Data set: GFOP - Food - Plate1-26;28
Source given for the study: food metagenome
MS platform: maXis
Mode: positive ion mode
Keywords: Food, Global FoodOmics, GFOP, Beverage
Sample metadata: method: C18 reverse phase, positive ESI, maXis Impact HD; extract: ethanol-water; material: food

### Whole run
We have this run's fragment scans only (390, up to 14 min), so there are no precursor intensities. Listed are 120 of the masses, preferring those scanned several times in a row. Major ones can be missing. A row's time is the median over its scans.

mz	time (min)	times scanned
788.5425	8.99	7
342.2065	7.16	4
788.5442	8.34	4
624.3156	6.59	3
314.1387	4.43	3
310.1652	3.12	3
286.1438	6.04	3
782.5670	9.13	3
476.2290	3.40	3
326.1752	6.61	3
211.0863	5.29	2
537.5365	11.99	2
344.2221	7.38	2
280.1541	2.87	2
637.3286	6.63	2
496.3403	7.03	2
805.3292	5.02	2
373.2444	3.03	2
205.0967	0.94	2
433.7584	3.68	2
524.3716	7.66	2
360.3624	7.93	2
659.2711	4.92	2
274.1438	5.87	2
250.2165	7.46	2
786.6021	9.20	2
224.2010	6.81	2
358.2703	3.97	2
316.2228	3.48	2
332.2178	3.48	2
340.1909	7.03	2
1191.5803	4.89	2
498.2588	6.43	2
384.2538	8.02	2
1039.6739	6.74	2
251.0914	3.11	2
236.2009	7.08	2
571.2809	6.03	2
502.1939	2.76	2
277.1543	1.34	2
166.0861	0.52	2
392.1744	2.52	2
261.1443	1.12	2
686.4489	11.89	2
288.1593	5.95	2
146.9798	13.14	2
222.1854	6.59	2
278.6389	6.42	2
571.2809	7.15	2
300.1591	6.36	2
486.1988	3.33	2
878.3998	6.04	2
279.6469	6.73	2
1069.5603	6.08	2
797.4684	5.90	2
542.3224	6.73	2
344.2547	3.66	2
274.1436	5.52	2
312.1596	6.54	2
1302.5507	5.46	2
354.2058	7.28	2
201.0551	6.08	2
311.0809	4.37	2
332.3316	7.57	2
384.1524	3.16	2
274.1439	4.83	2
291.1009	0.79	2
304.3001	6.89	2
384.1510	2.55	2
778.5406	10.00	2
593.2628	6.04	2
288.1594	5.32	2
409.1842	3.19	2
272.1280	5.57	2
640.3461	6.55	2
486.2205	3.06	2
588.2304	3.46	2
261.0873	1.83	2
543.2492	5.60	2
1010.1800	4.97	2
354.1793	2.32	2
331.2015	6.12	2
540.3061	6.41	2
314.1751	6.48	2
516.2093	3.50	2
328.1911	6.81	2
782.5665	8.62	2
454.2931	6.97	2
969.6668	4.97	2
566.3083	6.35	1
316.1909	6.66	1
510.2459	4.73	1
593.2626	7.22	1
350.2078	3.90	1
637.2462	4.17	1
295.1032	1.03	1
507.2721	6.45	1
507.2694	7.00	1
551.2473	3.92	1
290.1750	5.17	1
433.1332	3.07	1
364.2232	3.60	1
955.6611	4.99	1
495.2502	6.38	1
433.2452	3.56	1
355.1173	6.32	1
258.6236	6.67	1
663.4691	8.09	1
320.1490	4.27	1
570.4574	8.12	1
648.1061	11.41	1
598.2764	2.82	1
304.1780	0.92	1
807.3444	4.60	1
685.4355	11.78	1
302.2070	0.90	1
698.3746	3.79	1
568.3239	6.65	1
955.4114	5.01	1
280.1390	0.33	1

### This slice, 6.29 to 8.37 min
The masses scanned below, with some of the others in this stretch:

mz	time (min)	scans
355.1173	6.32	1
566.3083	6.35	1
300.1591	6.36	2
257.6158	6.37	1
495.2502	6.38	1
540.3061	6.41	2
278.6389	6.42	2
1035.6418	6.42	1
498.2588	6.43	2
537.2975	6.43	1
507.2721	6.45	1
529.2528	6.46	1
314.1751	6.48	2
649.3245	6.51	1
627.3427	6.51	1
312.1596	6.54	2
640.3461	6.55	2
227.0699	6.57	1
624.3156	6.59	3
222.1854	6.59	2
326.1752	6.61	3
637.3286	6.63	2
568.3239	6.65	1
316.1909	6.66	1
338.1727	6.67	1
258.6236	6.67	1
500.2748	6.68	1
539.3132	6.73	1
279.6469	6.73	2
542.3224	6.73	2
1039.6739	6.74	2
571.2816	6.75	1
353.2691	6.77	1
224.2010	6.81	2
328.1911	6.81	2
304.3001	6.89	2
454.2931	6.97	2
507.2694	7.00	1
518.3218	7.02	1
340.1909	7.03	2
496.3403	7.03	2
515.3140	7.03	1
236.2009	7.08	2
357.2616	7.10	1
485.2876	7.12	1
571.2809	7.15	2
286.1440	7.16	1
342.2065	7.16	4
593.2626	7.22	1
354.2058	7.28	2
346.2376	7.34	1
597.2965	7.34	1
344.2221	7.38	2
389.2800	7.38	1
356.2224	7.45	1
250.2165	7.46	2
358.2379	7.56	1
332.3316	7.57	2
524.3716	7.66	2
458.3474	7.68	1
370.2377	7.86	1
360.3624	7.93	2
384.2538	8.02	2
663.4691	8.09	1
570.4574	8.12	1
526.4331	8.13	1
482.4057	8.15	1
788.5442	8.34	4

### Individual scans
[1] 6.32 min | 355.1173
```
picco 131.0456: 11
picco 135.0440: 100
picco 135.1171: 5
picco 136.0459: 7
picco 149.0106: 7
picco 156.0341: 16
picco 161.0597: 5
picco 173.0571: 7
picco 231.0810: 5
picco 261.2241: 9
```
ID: Ion C20H19O6+, likely [M+H]+ of C20H18O6; structure open. This scan alone may not settle the call.
Annotated peaks:
- 135.0440: C8H7O2+
- 161.0597: C10H9O2+
Structure candidates for C20H18O6 [M+H]+, most likely first:
- Luteone, CC(C)=CCc1c(O)cc2occ(-c3ccc(O)cc3O)c(=O)c2c1O 0.14
- 2,3-Dehydrokievitone, CC(C)=CCc1c(O)cc(O)c2c(=O)c(-c3ccc(O)cc3O)coc12 0.05
- not listed 0.81

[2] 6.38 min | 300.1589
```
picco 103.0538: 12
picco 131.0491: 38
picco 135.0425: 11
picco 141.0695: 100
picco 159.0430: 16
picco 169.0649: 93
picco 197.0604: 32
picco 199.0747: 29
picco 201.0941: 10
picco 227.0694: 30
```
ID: Composition C18H22NO3+; not identified further. Likely class: Benzodioxoles.
Annotated peaks:
- 103.0538: C8H7+
- 131.0491: C9H7O+
- 141.0695: C11H9+
- 159.0430: C10H7O2+
- 169.0649: C12H9O+
- 199.0747: C13H11O2+
- 227.0694: C14H11O3+

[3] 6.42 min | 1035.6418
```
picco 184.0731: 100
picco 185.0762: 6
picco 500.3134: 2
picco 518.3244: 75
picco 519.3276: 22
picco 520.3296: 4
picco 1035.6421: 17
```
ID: Likely the lipid LPC 18:3 (C26H48NO7P, [2M+H]+). This ion alone may not settle the call.
Annotated peaks:
- 184.0731: C5H15NO4P+
- 1035.6421: C52H97N2O14P2+ precursor

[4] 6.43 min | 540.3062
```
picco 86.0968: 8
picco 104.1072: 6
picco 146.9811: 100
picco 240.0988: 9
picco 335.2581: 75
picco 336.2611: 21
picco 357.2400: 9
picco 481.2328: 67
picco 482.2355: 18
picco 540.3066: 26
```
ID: Comes out with scan 3, and together they fit one molecule, C26H48NO7P, as [2M+H]+ there and [M+Na]+ here. That would make the ion C26H48NNaO7P+.
Annotated peaks:
- 86.0968: C5H12N+
- 104.1072: C5H14NO+
- 146.9811: C2H5NaO4P+
- 335.2581: C21H35O3+
- 481.2328: C23H39NaO7P+
- 540.3066: C26H48NNaO7P+ precursor

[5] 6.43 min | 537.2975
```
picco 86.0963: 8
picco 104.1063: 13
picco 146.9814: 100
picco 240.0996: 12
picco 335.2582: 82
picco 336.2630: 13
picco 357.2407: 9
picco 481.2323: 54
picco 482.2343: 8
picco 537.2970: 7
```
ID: Neutral losses: C4H8 to 481.2323. Fragments with one fitting formula: 104.1063 C5H14NO+, 86.0963 C5H12N+.

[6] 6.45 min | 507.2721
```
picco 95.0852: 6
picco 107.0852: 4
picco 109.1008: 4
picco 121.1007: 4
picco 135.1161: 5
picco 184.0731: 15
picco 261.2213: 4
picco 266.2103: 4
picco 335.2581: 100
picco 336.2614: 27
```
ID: Likely the lipid LPG 18:3 (C24H43O9P, [M+H]+).
Annotated peaks:
- 95.0852: C7H11+
- 109.1008: C8H13+
- 121.1007: C9H13+
- 135.1161: C10H15+
- 335.2581: C21H35O3+

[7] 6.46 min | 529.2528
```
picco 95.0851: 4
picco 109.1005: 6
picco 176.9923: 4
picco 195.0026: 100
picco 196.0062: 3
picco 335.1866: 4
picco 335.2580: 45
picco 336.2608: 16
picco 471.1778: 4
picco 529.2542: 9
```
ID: Elutes with scan 6, and the two masses fit one molecule, C24H43O9P, as [M+H]+ there and [M+Na]+ here. Likely the lipid LPG 18:3 (C24H43O9P, [M+Na]+).
Annotated peaks:
- 95.0851: C7H11+
- 109.1005: C8H13+
- 176.9923: C3H7NaO5P+
- 195.0026: C3H9NaO6P+
- 335.2580: C21H35O3+
- 529.2542: C24H43NaO9P+ precursor

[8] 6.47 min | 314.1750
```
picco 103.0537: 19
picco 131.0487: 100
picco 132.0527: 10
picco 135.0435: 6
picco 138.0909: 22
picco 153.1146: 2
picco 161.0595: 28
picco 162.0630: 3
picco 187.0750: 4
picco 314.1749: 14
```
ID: Composition C19H24NO3+; not identified further. Likely class: Benzodioxoles.
Annotated peaks:
- 103.0537: C8H7+
- 131.0487: C9H7O+
- 135.0435: C8H7O2+
- 138.0909: C8H12NO+
- 161.0595: C10H9O2+
- 187.0750: C12H11O2+
- 314.1749: C19H24NO3+ precursor

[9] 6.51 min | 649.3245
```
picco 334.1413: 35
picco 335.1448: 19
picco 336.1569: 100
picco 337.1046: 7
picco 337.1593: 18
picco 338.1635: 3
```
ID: Ion formula probably C38H46N2NaO6+.
Annotated peaks:
- 334.1413: C19H21NNaO3+
- 335.1448: C16H24NaO6+
- 336.1569: C19H23NNaO3+

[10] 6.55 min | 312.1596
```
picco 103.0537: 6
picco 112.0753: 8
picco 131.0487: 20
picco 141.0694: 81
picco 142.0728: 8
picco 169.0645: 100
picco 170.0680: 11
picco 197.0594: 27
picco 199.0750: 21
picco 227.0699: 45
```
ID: Composition C19H22NO3+; not identified further. Likely class: Benzodioxoles.
Annotated peaks:
- 103.0537: C8H7+
- 112.0753: C6H10NO+
- 131.0487: C9H7O+
- 141.0694: C11H9+
- 169.0645: C12H9O+
- 197.0594: C13H9O2+
- 199.0750: C13H11O2+
- 227.0699: C14H11O3+

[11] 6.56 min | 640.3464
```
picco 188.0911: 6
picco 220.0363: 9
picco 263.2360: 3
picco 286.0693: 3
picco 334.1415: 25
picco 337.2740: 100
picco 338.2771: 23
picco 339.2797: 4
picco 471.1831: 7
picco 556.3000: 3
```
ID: Ion C29H55NO12P+, likely [M+H]+ of C29H54NO12P; structure open. Likely class: Glycerophospholipids.
Annotated peaks:
- 188.0911: C8H14NO4+
- 220.0363: C7H11NO5P+
- 337.2740: C21H37O3+
Structure candidates for C29H54NO12P [M+H]+, most likely first:
- CCCCCC=CCC=CCCCCCCCC(=O)OC(CO)COP(=O)(O)OCCNCC1(O)OCC(O)C(O)C1O 0.19
- CCCCCC=CCC=CCCCCCCCC(=O)OCC(O)COP(=O)(O)OCCNCC1(O)OCC(O)C(O)C1O 0.18
- not listed 0.63

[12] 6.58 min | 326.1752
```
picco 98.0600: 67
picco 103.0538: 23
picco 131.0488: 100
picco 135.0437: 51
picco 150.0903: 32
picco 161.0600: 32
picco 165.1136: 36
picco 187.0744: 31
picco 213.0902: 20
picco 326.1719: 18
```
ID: Composition C20H24NO3+; not identified further. Likely class: Benzodioxoles.
Annotated peaks:
- 98.0600: C5H8NO+
- 103.0538: C8H7+
- 131.0488: C9H7O+
- 135.0437: C8H7O2+
- 150.0903: C9H12NO+
- 161.0600: C10H9O2+
- 165.1136: C10H15NO+•
- 187.0744: C12H11O2+
- 213.0902: C14H13O2+
- 326.1719: C20H24NO3+ precursor

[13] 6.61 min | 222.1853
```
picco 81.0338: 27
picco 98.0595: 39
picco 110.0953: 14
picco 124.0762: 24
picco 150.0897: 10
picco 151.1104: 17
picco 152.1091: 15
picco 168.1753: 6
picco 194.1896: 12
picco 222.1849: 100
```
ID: Tentatively the lipid FA 10:2 amide of pyrrolidine (C14H23NO, [M+H]+). This spectrum alone may not be enough to confirm it.
Annotated peaks:
- 81.0338: C5H5O+
- 98.0595: C5H8NO+
- 110.0953: C7H12N+
- 124.0762: C7H10NO+
- 151.1104: C10H15O+
- 194.1896: C13H24N+
- 222.1849: C14H24NO+ precursor

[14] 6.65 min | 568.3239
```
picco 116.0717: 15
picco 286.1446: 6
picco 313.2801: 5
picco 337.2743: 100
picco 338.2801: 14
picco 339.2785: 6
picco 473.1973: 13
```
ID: Ion formula probably C26H51NO10P+. Likely class: Glycerophospholipids.

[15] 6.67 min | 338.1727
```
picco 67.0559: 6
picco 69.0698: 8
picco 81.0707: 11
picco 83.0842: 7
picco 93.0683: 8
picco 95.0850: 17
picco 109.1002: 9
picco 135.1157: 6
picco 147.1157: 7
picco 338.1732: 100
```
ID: Likely piperettine, O=C(CCCCC=Cc1ccc2c(c1)OCO2)N1CCCCC1 (C19H25NO3, [M+Na]+). Likely class: Benzodioxoles. This ion alone may not settle the call.
Annotated peaks:
- 69.0698: C5H9+
- 95.0850: C7H11+
- 109.1002: C8H13+
- 135.1157: C10H15+
- 147.1157: C11H15+
- 338.1732: C19H25NNaO3+ precursor

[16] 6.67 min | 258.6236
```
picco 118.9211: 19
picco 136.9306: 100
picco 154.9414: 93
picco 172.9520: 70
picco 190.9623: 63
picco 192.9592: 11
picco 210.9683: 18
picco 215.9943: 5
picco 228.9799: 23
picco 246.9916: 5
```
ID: Reads as inorganic or metal-containing ion.

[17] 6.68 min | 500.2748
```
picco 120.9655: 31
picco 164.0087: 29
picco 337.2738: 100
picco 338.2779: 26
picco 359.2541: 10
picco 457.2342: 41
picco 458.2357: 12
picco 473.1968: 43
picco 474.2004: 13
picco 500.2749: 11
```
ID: Ion formula probably C23H44NNaO7P+. This scan alone may not settle the call.

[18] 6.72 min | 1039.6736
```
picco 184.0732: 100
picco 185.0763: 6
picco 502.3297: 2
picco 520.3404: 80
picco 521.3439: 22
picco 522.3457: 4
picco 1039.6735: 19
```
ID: Ion formula probably C52H101N2O14P2+.

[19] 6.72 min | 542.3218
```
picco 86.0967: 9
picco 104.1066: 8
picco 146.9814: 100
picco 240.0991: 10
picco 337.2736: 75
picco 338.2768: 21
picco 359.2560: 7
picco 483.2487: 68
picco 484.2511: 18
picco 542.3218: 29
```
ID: Ion C26H50NNaO7P+, likely [M+Na]+ of C26H50NO7P; structure open. Likely class: Glycerophospholipids.
Annotated peaks:
- 86.0967: C5H12N+
- 104.1066: C5H14NO+
- 146.9814: C2H5NaO4P+
- 337.2736: C21H37O3+
- 483.2487: C23H41NaO7P+

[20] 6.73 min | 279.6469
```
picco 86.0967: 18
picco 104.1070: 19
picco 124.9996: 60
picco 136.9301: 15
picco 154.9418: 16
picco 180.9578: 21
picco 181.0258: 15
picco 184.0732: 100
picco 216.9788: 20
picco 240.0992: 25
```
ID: Not annotated.

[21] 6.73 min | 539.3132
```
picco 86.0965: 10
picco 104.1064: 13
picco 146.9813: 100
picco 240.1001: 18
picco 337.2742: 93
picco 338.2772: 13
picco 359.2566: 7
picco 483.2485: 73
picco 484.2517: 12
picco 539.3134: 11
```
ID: Neutral losses: C4H8 to 483.2485. Fragments with one fitting formula: 104.1064 C5H14NO+, 86.0965 C5H12N+.

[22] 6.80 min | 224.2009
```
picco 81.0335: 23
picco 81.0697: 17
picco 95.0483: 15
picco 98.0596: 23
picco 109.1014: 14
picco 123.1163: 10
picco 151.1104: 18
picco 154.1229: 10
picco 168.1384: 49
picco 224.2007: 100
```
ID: Likely the lipid FA 10:2 amide of isobutylamine (C14H25NO, [M+H]+).
Annotated peaks:
- 81.0335: C5H5O+
- 81.0697: C6H9+
- 95.0483: C6H7O+
- 98.0596: C5H8NO+
- 109.1014: C8H13+
- 123.1163: C9H15+
- 151.1104: C10H15O+
- 154.1229: C9H16NO+
- 168.1384: C10H18NO+
- 224.2007: C14H26NO+ precursor

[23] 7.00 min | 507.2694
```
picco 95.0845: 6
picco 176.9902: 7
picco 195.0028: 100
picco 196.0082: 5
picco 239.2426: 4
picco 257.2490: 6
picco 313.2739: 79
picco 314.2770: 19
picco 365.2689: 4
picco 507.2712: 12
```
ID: Likely the lipid LPG 16:0 (C22H45O9P, [M+Na]+).
Annotated peaks:
- 95.0845: C7H11+
- 195.0028: C3H9NaO6P+
- 313.2739: C19H37O3+
- 507.2712: C22H45NaO9P+ precursor

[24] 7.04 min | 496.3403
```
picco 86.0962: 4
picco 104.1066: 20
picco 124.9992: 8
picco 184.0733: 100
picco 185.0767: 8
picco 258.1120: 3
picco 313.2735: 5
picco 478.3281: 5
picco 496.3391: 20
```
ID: [M+H]+ of LPC 16:0, C24H50NO7P (rule-based lipid annotation).
Annotated peaks:
- 104.1066: C5H14NO+
- 124.9992: C2H6O4P+
- 184.0733: C5H15NO4P+
- 313.2735: C19H37O3+
- 478.3281: C24H49NO6P+
- 496.3391: C24H51NO7P+ precursor

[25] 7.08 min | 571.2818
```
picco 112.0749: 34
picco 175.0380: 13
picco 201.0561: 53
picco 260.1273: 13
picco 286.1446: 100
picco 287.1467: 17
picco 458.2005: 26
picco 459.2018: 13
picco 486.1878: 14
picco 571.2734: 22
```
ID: Composition C34H39N2O6+; not identified further. Likely class: Benzodioxoles.
Annotated peaks:
- 112.0749: C6H10NO+
- 175.0380: C10H7O3+
- 260.1273: C15H18NO3+
- 286.1446: C20H18N2+•
- 486.1878: C29H28NO6+
- 571.2734: C34H39N2O6+ precursor

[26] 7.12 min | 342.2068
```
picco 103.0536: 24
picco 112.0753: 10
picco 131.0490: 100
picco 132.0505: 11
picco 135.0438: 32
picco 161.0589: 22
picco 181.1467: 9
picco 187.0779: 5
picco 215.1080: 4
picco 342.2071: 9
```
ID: Composition C21H28NO3+; not identified further. Likely class: Benzodioxoles.
Annotated peaks:
- 103.0536: C8H7+
- 112.0753: C6H10NO+
- 131.0490: C9H7O+
- 135.0438: C8H7O2+
- 161.0589: C10H9O2+
- 342.2071: C21H28NO3+ precursor

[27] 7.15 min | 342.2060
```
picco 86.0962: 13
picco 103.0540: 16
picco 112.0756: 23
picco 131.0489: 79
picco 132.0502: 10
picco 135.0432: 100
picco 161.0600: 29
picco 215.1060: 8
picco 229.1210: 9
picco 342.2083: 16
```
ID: Composition C21H28NO3+; not identified further. Likely class: Benzodioxoles.
Annotated peaks:
- 86.0962: C5H12N+
- 103.0540: C8H7+
- 112.0756: C6H10NO+
- 131.0489: C9H7O+
- 135.0432: C8H7O2+
- 161.0600: C10H9O2+
- 215.1060: C14H15O2+
- 229.1210: C15H17O2+
- 342.2083: C21H28NO3+ precursor

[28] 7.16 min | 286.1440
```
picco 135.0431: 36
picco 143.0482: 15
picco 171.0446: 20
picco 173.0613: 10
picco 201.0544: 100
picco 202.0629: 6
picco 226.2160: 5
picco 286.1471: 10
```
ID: Piperine, C17H19NO3, [M+H]+, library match (level 2). SMILES O=C(C=CC=Cc1ccc2c(c1)OCO2)N1CCCCC1. (Alkaloids and derivatives).
Annotated peaks:
- 135.0431: C8H7O2+
- 143.0482: C10H7O+
- 201.0544: C12H9O3+

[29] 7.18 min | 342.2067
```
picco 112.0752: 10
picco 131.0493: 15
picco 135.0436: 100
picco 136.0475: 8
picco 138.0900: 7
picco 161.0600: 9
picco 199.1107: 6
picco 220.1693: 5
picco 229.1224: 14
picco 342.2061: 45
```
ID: Neutral formula C21H27NO3 ([M+H]+); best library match Pipernonaline, SMILES O=C(C=CCCCCC=Cc1ccc2c(c1)OCO2)N1CCCCC1. Compound class: Organoheterocyclic compounds / Benzodioxoles.
Annotated peaks:
- 112.0752: C6H10NO+
- 131.0493: C9H7O+
- 135.0436: C8H7O2+
- 138.0900: C8H12NO+
- 161.0600: C10H9O2+
- 199.1107: C14H15O+
- 220.1693: C14H22NO+
- 229.1224: C15H17O2+
- 342.2061: C21H28NO3+ precursor

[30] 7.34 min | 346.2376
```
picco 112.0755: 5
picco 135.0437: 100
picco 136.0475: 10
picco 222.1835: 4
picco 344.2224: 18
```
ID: Ion formula probably C21H32NO3+. Likely class: Benzodioxoles.
Annotated peaks:
- 112.0755: C6H10NO+
- 135.0437: C8H7O2+

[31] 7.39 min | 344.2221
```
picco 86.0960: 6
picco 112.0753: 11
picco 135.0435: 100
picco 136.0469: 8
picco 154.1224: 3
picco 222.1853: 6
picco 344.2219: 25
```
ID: [M+H]+, C21H29NO3, O=C(CCCCCCC=Cc1ccc2c(c1)OCO2)N1CCCCC1, Piperolein B [level 2]. Compound class: Organoheterocyclic compounds > Benzodioxoles.
Annotated peaks:
- 86.0960: C5H12N+
- 112.0753: C6H10NO+
- 135.0435: C8H7O2+
- 154.1224: C9H16NO+
- 222.1853: C14H24NO+
- 344.2219: C21H30NO3+ precursor

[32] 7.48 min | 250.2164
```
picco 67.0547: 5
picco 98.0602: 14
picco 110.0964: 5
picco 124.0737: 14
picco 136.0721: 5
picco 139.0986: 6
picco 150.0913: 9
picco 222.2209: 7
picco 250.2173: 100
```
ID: Composition C16H28NO+; not identified further.
Annotated peaks:
- 67.0547: C5H7+
- 98.0602: C5H8NO+
- 110.0964: C7H12N+
- 150.0913: C9H12NO+
- 222.2209: C15H28N+
- 250.2173: C16H28NO+ precursor

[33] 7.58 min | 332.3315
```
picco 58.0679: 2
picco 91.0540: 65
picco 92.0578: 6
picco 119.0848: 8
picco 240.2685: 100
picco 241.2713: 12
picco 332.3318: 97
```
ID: Composition C23H42N+; not identified further. Likely class: Benzene and substituted derivatives.
Annotated peaks:
- 91.0540: C7H7+
- 119.0848: C9H11+
- 240.2685: C16H34N+
- 332.3318: C23H42N+ precursor

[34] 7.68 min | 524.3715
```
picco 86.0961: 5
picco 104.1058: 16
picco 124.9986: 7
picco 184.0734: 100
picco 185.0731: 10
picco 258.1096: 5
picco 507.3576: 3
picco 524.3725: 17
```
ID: lysophosphatidylcholine; LPC 18:0; C26H54NO7P; [M+H]+.
Annotated peaks:
- 86.0961: C5H12N+
- 104.1058: C5H14NO+
- 124.9986: C2H6O4P+
- 184.0734: C5H15NO4P+
- 258.1096: C8H21NO6P+
- 524.3725: C26H55NO7P+ precursor

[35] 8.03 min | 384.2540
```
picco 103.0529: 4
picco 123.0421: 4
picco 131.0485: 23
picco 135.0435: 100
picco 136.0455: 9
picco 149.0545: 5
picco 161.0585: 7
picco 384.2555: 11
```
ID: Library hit: guineensine; C24H33NO3; [M+H]+; C(CC=Cc1ccc2c(c1)OCO2)CCCCC=CC=CC(=O)NCC(C)C. Chain isomers are possible. Belongs to Organoheterocyclic compounds > Benzodioxoles.
Annotated peaks:
- 131.0485: C9H7O+
- 135.0435: C8H7O2+
- 161.0585: C10H9O2+
- 384.2555: C24H34NO3+ precursor

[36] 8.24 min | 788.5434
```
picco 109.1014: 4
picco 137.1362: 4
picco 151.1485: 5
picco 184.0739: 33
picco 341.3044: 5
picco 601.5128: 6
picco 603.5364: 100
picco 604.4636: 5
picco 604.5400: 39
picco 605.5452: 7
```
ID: phosphatidylserine; PS 36:2; C42H78NO10P; [M+H]+.
Annotated peaks:
- 109.1014: C8H13+
- 151.1485: C11H19+
- 341.3044: C21H41O3+

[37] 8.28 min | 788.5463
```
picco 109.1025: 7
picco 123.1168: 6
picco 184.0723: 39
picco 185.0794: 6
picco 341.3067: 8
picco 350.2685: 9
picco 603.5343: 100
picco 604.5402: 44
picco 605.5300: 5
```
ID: [M+H]+ of PS 36:2, C42H78NO10P (rule-based lipid annotation). Only the total of carbons and double bonds is known.
Annotated peaks:
- 123.1168: C9H15+
- 185.0794: C9H13O4+
- 350.2685: C21H36NO3+
- 603.5343: C39H71O4+

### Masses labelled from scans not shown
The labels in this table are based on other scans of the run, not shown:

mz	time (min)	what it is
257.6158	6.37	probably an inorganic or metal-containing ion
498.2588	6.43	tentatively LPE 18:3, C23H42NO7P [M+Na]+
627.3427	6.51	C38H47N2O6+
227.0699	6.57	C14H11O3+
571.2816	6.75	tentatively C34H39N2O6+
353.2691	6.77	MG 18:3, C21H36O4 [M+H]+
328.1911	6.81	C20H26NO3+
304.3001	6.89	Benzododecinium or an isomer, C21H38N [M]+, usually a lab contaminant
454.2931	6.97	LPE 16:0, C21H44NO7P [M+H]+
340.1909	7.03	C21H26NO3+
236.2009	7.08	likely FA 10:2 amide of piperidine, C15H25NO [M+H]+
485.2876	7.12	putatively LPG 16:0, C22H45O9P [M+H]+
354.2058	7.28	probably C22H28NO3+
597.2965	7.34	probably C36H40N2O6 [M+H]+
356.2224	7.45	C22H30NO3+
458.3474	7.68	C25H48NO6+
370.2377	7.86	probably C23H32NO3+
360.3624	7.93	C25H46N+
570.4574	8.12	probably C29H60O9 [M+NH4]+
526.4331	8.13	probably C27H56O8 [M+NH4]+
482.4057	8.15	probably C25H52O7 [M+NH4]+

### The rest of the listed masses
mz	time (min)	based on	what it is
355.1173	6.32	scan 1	probably C20H18O6 [M+H]+
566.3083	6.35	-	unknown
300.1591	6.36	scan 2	C18H22NO3+
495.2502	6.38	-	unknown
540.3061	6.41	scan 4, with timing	probably [M+Na]+ of the molecule that gives 1035.6418 (likely LPC 18:3)
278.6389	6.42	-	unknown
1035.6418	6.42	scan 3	likely LPC 18:3, C26H48NO7P [2M+H]+
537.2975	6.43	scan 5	unknown
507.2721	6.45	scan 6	likely LPG 18:3, C24H43O9P [M+H]+
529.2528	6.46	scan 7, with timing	probably [M+Na]+ of the molecule that gives 507.2721 (likely LPG 18:3)
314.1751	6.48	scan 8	C19H24NO3+
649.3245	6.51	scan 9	tentatively C38H46N2NaO6+
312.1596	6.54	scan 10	C19H22NO3+
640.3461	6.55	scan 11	probably C29H54NO12P [M+H]+
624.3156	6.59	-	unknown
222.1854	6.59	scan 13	tentatively FA 10:2 amide of pyrrolidine, C14H23NO [M+H]+
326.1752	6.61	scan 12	C20H24NO3+
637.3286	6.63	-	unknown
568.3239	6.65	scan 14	tentatively C26H51NO10P+
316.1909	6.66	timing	probably [M+H]+ of the molecule that gives 338.1727 (likely piperettine)
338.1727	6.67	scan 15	likely piperettine, C19H25NO3 [M+Na]+
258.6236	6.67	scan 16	probably an inorganic or metal-containing ion
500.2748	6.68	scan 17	tentatively C23H44NNaO7P+
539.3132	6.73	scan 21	unknown
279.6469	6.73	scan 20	unknown
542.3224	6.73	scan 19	probably C26H50NO7P [M+Na]+
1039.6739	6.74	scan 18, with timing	probably [2M+H]+ of the molecule that gives 542.3224 (C26H50NO7P)
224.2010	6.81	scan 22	likely FA 10:2 amide of isobutylamine, C14H25NO [M+H]+
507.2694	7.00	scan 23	likely LPG 16:0, C22H45O9P [M+Na]+
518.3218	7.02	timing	probably [M+Na]+ of the molecule that gives 496.3403 (LPC 16:0)
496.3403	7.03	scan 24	LPC 16:0, C24H50NO7P [M+H]+
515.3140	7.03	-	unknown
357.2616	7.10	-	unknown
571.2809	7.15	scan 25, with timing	probably [2M+H]+ of the molecule that gives 286.1440 (putatively Piperine)
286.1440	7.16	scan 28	putatively Piperine, C17H19NO3 [M+H]+
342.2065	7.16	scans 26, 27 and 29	putatively Pipernonaline, C21H27NO3 [M+H]+
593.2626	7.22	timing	probably [2M+Na]+ of the molecule that gives 286.1440 (putatively Piperine)
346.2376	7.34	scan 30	tentatively C21H32NO3+
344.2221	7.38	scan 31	putatively Piperolein B, C21H29NO3 [M+H]+
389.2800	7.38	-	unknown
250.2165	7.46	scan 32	C16H28NO+
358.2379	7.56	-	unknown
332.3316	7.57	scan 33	C23H42N+
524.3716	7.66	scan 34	LPC 18:0, C26H54NO7P [M+H]+
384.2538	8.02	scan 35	putatively guineensine or an isomer, C24H33NO3 [M+H]+
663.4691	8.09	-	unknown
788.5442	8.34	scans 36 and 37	PS 36:2, C42H78NO10P [M+H]+

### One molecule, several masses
- At 6.42 min, 2 masses probably come from one molecule, likely LPC 18:3 (C26H48NO7P): 1035.6418 [2M+H]+ and 540.3061 [M+Na]+.
- At 6.45 min, 2 masses probably come from one molecule, likely LPG 18:3 (C24H43O9P): 507.2721 [M+H]+ and 529.2528 [M+Na]+.
- At 6.67 min, 2 masses probably come from one molecule, likely piperettine (C19H25NO3): 338.1727 [M+Na]+ and 316.1909 [M+H]+.
- At 6.73 min, 2 masses probably come from one molecule, C26H50NO7P: 542.3224 [M+Na]+ and 1039.6739 [2M+H]+.
- At 7.03 min, 2 masses probably come from one molecule, LPC 16:0 (C24H50NO7P): 496.3403 [M+H]+ and 518.3218 [M+Na]+.
- At 7.16 min, 3 masses probably come from one molecule, putatively Piperine (C17H19NO3): 286.1440 [M+H]+, 571.2809 [2M+H]+ and 593.2626 [2M+Na]+.